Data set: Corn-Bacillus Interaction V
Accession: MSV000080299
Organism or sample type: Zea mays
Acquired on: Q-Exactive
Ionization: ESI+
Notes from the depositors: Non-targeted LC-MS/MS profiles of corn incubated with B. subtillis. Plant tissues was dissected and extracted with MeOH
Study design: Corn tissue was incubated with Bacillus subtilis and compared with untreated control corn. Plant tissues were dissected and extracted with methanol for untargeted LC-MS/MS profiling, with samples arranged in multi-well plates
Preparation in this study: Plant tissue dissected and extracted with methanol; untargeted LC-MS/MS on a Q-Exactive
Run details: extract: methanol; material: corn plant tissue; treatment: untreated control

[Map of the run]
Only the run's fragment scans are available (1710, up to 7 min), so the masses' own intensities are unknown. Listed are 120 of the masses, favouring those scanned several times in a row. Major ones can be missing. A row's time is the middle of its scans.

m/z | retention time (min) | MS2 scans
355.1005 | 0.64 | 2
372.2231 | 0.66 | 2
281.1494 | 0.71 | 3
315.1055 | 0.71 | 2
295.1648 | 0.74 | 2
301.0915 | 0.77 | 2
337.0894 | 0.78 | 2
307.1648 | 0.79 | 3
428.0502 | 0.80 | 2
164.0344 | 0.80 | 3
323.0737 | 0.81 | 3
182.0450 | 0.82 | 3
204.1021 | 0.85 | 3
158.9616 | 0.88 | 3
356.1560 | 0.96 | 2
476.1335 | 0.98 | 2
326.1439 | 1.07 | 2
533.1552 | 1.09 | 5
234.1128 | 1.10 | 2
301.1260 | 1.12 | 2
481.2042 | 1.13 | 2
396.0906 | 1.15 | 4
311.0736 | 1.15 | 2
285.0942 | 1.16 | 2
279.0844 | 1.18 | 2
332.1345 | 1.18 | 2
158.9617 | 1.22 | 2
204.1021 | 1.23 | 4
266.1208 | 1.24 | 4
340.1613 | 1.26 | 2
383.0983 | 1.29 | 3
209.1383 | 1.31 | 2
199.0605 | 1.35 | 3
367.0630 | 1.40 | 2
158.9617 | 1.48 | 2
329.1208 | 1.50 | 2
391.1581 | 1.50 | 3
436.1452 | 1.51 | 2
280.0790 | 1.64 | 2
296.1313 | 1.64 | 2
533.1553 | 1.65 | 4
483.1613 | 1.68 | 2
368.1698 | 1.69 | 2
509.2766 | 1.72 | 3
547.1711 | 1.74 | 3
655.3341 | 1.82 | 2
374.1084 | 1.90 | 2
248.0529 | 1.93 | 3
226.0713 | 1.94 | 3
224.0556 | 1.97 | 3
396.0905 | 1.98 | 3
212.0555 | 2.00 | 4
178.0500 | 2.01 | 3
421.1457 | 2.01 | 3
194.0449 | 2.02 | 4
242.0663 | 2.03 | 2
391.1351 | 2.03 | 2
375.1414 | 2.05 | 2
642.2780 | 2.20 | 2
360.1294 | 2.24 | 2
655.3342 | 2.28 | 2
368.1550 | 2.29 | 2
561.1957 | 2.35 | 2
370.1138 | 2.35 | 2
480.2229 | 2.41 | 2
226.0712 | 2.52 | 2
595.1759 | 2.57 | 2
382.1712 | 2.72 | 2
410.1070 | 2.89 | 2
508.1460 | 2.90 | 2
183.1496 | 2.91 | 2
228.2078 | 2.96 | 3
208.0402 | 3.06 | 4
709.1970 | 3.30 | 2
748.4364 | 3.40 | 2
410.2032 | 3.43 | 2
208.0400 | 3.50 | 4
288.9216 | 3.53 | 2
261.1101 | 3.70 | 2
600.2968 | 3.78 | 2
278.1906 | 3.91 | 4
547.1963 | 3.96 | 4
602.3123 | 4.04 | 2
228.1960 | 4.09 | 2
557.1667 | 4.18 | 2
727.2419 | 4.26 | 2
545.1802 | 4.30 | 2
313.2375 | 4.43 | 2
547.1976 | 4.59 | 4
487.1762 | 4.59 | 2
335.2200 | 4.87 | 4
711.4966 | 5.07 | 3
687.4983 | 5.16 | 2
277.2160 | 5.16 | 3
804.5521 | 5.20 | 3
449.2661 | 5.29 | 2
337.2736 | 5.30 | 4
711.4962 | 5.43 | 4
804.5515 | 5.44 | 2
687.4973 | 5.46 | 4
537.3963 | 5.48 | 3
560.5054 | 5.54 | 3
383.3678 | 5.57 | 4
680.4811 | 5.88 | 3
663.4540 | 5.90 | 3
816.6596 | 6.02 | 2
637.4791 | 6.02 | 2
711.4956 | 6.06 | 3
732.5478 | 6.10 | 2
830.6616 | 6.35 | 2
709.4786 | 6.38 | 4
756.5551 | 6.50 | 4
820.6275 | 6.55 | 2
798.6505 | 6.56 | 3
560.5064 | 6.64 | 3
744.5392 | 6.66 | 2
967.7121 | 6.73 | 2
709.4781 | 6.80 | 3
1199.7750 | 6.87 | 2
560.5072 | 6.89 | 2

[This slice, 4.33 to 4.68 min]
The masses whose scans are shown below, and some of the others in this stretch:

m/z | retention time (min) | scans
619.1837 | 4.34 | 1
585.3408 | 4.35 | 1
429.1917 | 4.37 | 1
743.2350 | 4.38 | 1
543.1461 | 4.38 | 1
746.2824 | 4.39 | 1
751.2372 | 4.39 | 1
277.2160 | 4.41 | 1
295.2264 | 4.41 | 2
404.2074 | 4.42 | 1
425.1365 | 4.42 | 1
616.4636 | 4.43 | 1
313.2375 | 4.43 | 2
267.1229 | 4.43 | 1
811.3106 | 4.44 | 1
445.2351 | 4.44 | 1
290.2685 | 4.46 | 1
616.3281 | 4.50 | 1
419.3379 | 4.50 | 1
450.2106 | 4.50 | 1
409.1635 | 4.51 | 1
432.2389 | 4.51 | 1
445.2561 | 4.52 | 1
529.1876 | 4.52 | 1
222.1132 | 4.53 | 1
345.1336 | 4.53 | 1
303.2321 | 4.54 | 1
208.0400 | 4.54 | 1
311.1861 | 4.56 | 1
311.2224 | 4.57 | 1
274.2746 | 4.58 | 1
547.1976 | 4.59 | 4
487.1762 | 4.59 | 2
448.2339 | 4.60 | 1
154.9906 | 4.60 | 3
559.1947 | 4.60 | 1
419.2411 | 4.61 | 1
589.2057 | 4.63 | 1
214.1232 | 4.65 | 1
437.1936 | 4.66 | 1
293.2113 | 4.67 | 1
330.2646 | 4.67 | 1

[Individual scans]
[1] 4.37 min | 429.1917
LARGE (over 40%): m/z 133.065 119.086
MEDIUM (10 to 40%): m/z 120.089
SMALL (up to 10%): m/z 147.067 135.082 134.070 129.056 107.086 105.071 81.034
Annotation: Tentative composition C24H29O7+.
Peak assignments: 81.034: C5H5O+ | 105.071: C8H9+ | 107.086: C8H11+ | 119.086: C9H11+ | 133.065: C9H9O+

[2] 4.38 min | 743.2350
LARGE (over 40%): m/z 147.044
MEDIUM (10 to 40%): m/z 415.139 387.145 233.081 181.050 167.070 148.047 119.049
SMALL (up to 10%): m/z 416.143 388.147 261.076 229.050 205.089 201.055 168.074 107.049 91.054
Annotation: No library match. No confident formula. By mass alone: 107.049 C7H7O+, 91.054 C7H7+.

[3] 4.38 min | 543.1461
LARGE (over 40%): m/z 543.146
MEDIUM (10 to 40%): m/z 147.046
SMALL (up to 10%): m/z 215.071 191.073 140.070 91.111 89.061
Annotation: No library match. Candidate ion formulas, none certain: C30H22F3N4OS+, score 0.15.

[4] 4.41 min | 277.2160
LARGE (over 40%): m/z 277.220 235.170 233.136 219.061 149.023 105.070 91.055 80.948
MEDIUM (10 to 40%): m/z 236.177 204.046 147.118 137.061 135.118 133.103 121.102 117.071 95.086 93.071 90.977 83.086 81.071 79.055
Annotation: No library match. No confident formula. Neutral losses: C3H6 to 235.170. By mass alone: 105.070 C8H9+, 95.086 C7H11+, 91.055 C7H7+, 83.086 C6H11+. Often a marker: 91.055 (benzyl or tropylium); isomers are possible.

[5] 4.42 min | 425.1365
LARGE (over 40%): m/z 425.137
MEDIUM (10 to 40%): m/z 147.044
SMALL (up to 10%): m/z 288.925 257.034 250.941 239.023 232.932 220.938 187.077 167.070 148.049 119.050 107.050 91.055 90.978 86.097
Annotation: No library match. No confident formula. By mass alone: 107.050 C7H7O+, 86.097 C5H12N+.

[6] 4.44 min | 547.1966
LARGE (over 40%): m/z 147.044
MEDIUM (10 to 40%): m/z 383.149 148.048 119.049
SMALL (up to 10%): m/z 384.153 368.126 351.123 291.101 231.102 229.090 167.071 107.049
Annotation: Likely formula C31H30O9 ([M+H]+, ion C31H31O9+).
Peak assignments: 107.049: C7H7O+ | 119.049: C8H7O+ | 147.044: C9H7O2+ | 167.071: C9H11O3+ | 231.102: C14H15O3+ | 291.101: C19H15O3+ | 351.123: C21H19O5+ loss of C10H12O4 | 383.149: C22H23O6+ loss of C9H8O3

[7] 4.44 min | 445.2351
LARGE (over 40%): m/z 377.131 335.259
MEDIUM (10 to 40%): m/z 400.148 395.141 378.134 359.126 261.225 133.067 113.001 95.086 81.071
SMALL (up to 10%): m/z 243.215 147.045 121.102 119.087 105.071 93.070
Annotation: Tentative composition C25H29N6O2+. Another ion of the same compound would help confirm this. Much of the strong signal is not assigned to this ion.

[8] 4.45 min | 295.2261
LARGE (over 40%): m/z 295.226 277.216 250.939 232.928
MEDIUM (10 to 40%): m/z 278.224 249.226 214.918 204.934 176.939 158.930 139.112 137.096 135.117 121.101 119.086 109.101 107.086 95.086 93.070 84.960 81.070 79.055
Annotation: Tentative composition C16H32NaO3+. Another ion of the same compound would help confirm this.

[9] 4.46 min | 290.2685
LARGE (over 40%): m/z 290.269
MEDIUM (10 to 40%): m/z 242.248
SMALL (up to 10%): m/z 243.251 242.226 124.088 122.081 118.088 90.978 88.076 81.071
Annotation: Likely formula C16H35NO3 ([M+H]+, ion C16H36NO3+). Class: Organonitrogen compounds.
Chance of each structure for C16H35NO3 [M+H]+: N,N-bis(2-hydroxyethyl)dodecan-1-amine oxide, CCCCCCCCCCCC[N+]([O-])(CCO)CCO, p=0.46 | none of these, p=0.54
Peak assignments: 81.071: C6H9+ | 88.076: C4H10NO+ | 122.081: C4H12NO3+ loss of C12H24 | 242.248: C15H32NO+ loss of CH4O2 | 290.269: C16H36NO3+ precursor

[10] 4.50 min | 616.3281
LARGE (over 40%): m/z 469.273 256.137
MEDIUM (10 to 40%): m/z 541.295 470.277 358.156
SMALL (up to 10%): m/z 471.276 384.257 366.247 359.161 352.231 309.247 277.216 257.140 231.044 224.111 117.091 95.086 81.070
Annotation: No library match. No confident formula. Neutral losses: C2H5NO2 to 541.295. By mass alone: 117.091 C6H13O2+, 95.086 C7H11+, 81.070 C6H9+.

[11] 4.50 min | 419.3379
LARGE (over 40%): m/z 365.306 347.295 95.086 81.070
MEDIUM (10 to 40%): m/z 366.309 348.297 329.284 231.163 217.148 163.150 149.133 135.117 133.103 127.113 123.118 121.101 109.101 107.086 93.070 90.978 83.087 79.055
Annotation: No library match. Candidate ion formulas, none certain: C23H47O6+, score 0.29; C24H43N4O2+, score 0.14. Neutral losses: 3 H2O to 365.306. By mass alone: 149.133 C11H17+, 135.117 C10H15+, 121.101 C9H13+, 109.101 C8H13+, 107.086 C8H11+, 95.086 C7H11+, 93.070 C7H9+, 81.070 C6H9+.

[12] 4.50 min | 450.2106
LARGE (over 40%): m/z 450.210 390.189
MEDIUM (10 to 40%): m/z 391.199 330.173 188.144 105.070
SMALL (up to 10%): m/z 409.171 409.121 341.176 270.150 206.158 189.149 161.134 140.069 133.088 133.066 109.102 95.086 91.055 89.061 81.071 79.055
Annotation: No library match. No confident formula. Neutral losses: C2H4O2 to 390.189. By mass alone: 105.070 C8H9+, 95.086 C7H11+.

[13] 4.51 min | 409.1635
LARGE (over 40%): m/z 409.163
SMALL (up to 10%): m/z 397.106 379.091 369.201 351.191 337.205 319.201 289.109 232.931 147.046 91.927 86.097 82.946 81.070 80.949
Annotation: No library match. No confident formula. By mass alone: 86.097 C5H12N+, 81.070 C6H9+. Often a marker: 86.097 (leucine or isoleucine immonium); isomers are possible.

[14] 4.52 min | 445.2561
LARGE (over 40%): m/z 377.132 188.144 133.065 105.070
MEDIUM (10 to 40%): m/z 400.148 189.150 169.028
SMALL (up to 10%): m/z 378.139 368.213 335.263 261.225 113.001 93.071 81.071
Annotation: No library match. No confident formula. By mass alone: 105.070 C8H9+, 93.071 C7H9+, 81.071 C6H9+.

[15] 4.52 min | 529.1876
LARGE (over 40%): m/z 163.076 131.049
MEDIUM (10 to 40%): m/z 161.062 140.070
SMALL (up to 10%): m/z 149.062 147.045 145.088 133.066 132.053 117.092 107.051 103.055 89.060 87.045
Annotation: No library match. No confident formula. By mass alone: 103.055 C8H7+, 89.060 C4H9O2+, 87.045 C4H7O2+.

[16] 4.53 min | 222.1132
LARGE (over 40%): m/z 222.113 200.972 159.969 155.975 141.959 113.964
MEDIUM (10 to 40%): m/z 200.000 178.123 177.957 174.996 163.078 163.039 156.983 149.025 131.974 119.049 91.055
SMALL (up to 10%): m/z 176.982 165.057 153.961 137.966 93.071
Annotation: Tentative composition C12H16NO3+. A better scan would help confirm this. Much of the strong signal is not assigned to this ion.

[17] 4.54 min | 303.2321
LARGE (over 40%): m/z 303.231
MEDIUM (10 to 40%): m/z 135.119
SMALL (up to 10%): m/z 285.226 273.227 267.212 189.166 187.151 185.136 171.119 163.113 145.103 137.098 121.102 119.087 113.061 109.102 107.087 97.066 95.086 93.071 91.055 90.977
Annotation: The ion is C20H31O2+.

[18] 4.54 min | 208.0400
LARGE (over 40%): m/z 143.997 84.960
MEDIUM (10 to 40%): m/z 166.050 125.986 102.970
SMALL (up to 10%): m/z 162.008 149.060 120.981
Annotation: Reads as calcium adduct ion (CaC7H10N3O2+).

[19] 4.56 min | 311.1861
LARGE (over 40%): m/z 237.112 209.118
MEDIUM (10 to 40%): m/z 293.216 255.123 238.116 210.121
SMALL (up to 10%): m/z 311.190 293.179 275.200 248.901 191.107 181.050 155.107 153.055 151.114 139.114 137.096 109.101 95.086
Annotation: Likely formula C17H26O5 ([M+H]+, ion C17H27O5+).
Peak assignments: 95.086: C7H11+ | 109.101: C8H13+ | 137.096: C9H13O+ loss of C8H14O4 | 153.055: C8H9O3+ loss of C9H18O2 | 155.107: C9H15O2+ loss of C8H12O3 | 181.050: C9H9O4+ loss of C8H18O | 191.107: C12H15O2+ loss of C5H12O3 | 209.118: C12H17O3+ loss of C5H10O2 | 237.112: C13H17O4+ loss of C4H10O | 255.123: C13H19O5+ loss of C4H8

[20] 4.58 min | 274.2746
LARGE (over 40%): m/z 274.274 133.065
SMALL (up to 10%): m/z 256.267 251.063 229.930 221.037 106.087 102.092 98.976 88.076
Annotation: The ion is C16H36NO2+.

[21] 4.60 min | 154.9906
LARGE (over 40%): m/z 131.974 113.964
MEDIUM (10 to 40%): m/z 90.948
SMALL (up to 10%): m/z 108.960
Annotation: Likely inorganic or metal-containing ion.

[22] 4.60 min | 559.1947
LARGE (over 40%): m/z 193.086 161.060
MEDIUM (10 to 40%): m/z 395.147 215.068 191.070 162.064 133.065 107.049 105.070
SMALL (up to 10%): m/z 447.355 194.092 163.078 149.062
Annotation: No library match. No confident formula. By mass alone: 107.049 C7H7O+, 105.070 C8H9+.

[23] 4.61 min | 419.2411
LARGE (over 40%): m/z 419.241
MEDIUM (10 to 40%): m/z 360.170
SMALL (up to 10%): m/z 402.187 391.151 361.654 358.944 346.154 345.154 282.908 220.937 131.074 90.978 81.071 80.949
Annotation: Tentative composition C22H36NaO6+. Another ion of the same compound would help confirm this.

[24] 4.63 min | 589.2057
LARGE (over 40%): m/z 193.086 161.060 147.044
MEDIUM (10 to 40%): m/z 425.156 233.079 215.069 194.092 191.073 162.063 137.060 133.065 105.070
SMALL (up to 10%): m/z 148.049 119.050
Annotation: Tentative composition C31H34NaO10+.
Peak assignments: 105.070: C8H9+ | 133.065: C9H9O+ | 137.060: C8H9O2+ | 147.044: C9H7O2+ | 161.060: C10H9O2+ | 193.086: C11H13O3+ | 215.069: C11H12NaO3+ | 233.079: C11H14NaO4+ | 425.156: C22H26NaO7+ loss of C9H8O3

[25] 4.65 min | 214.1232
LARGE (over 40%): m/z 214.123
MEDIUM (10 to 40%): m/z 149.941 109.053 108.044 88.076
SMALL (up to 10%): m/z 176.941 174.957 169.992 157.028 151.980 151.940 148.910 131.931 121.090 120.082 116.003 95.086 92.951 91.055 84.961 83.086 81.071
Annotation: Likely formula C14H15NO ([M+H]+, ion C14H16NO+).

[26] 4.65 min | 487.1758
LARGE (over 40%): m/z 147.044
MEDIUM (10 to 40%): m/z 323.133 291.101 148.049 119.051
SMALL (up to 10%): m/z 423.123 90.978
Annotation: Likely formula C29H26O7 ([M+H]+, ion C29H27O7+). A better scan would help confirm this.
Peak assignments: 147.044: C9H7O2+ | 291.101: C19H15O3+ loss of C10H12O4 | 423.123: C27H19O5+

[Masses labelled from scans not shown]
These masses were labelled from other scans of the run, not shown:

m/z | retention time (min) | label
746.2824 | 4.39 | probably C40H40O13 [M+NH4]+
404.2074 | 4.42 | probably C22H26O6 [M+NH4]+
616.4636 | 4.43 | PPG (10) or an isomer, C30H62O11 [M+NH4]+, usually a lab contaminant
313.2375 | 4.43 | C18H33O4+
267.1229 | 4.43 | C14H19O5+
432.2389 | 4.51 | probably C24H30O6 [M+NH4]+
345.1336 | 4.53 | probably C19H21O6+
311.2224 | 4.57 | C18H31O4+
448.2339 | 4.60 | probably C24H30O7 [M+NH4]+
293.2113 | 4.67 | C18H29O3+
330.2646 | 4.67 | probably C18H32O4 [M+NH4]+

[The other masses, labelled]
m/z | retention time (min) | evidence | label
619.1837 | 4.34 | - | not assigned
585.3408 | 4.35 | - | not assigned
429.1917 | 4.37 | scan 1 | tentatively C24H29O7+
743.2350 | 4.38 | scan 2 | not assigned
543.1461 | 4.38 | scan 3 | not assigned
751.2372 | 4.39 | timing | probably [M+Na]+ of the molecule that gives 746.2824 (C40H40O13)
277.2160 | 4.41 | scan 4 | not assigned
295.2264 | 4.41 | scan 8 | tentatively C16H32NaO3+
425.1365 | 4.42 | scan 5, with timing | probably [M+K]+ of the molecule that gives 404.2074 (C22H26O6)
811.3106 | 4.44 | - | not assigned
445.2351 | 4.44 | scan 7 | tentatively C25H29N6O2+ (the spectrum may be mixed)
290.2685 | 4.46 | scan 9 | probably C16H35NO3 [M+H]+
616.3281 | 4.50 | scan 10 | not assigned
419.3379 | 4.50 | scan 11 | not assigned
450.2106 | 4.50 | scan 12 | not assigned
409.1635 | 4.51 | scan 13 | not assigned
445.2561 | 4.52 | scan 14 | not assigned
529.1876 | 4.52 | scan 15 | not assigned
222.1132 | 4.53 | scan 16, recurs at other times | tentatively C12H16NO3+ (the spectrum may be mixed) (perhaps background, or a peak's tail)
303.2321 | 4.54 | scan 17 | probably C20H31O2+
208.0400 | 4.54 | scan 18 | probably a calcium adduct ion
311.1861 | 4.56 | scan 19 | probably C17H26O5 [M+H]+
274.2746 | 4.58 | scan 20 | probably C16H36NO2+
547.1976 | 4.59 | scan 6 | probably C31H30O9 [M+H]+
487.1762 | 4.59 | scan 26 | probably C29H26O7 [M+H]+
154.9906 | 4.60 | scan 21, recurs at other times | probably an inorganic or metal-containing ion (perhaps background, or a peak's tail)
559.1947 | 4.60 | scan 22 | not assigned
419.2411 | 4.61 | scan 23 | tentatively C22H36NaO6+
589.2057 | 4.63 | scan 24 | tentatively C31H34NaO10+
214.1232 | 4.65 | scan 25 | probably C14H15NO [M+H]+
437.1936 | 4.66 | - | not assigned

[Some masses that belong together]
- At 4.39 min, 2 masses probably come from one molecule, C40H40O13: 746.2824 [M+NH4]+ and 751.2372 [M+Na]+.
- At 4.42 min, 2 masses probably come from one molecule, C22H26O6: 404.2074 [M+NH4]+ and 425.1365 [M+K]+.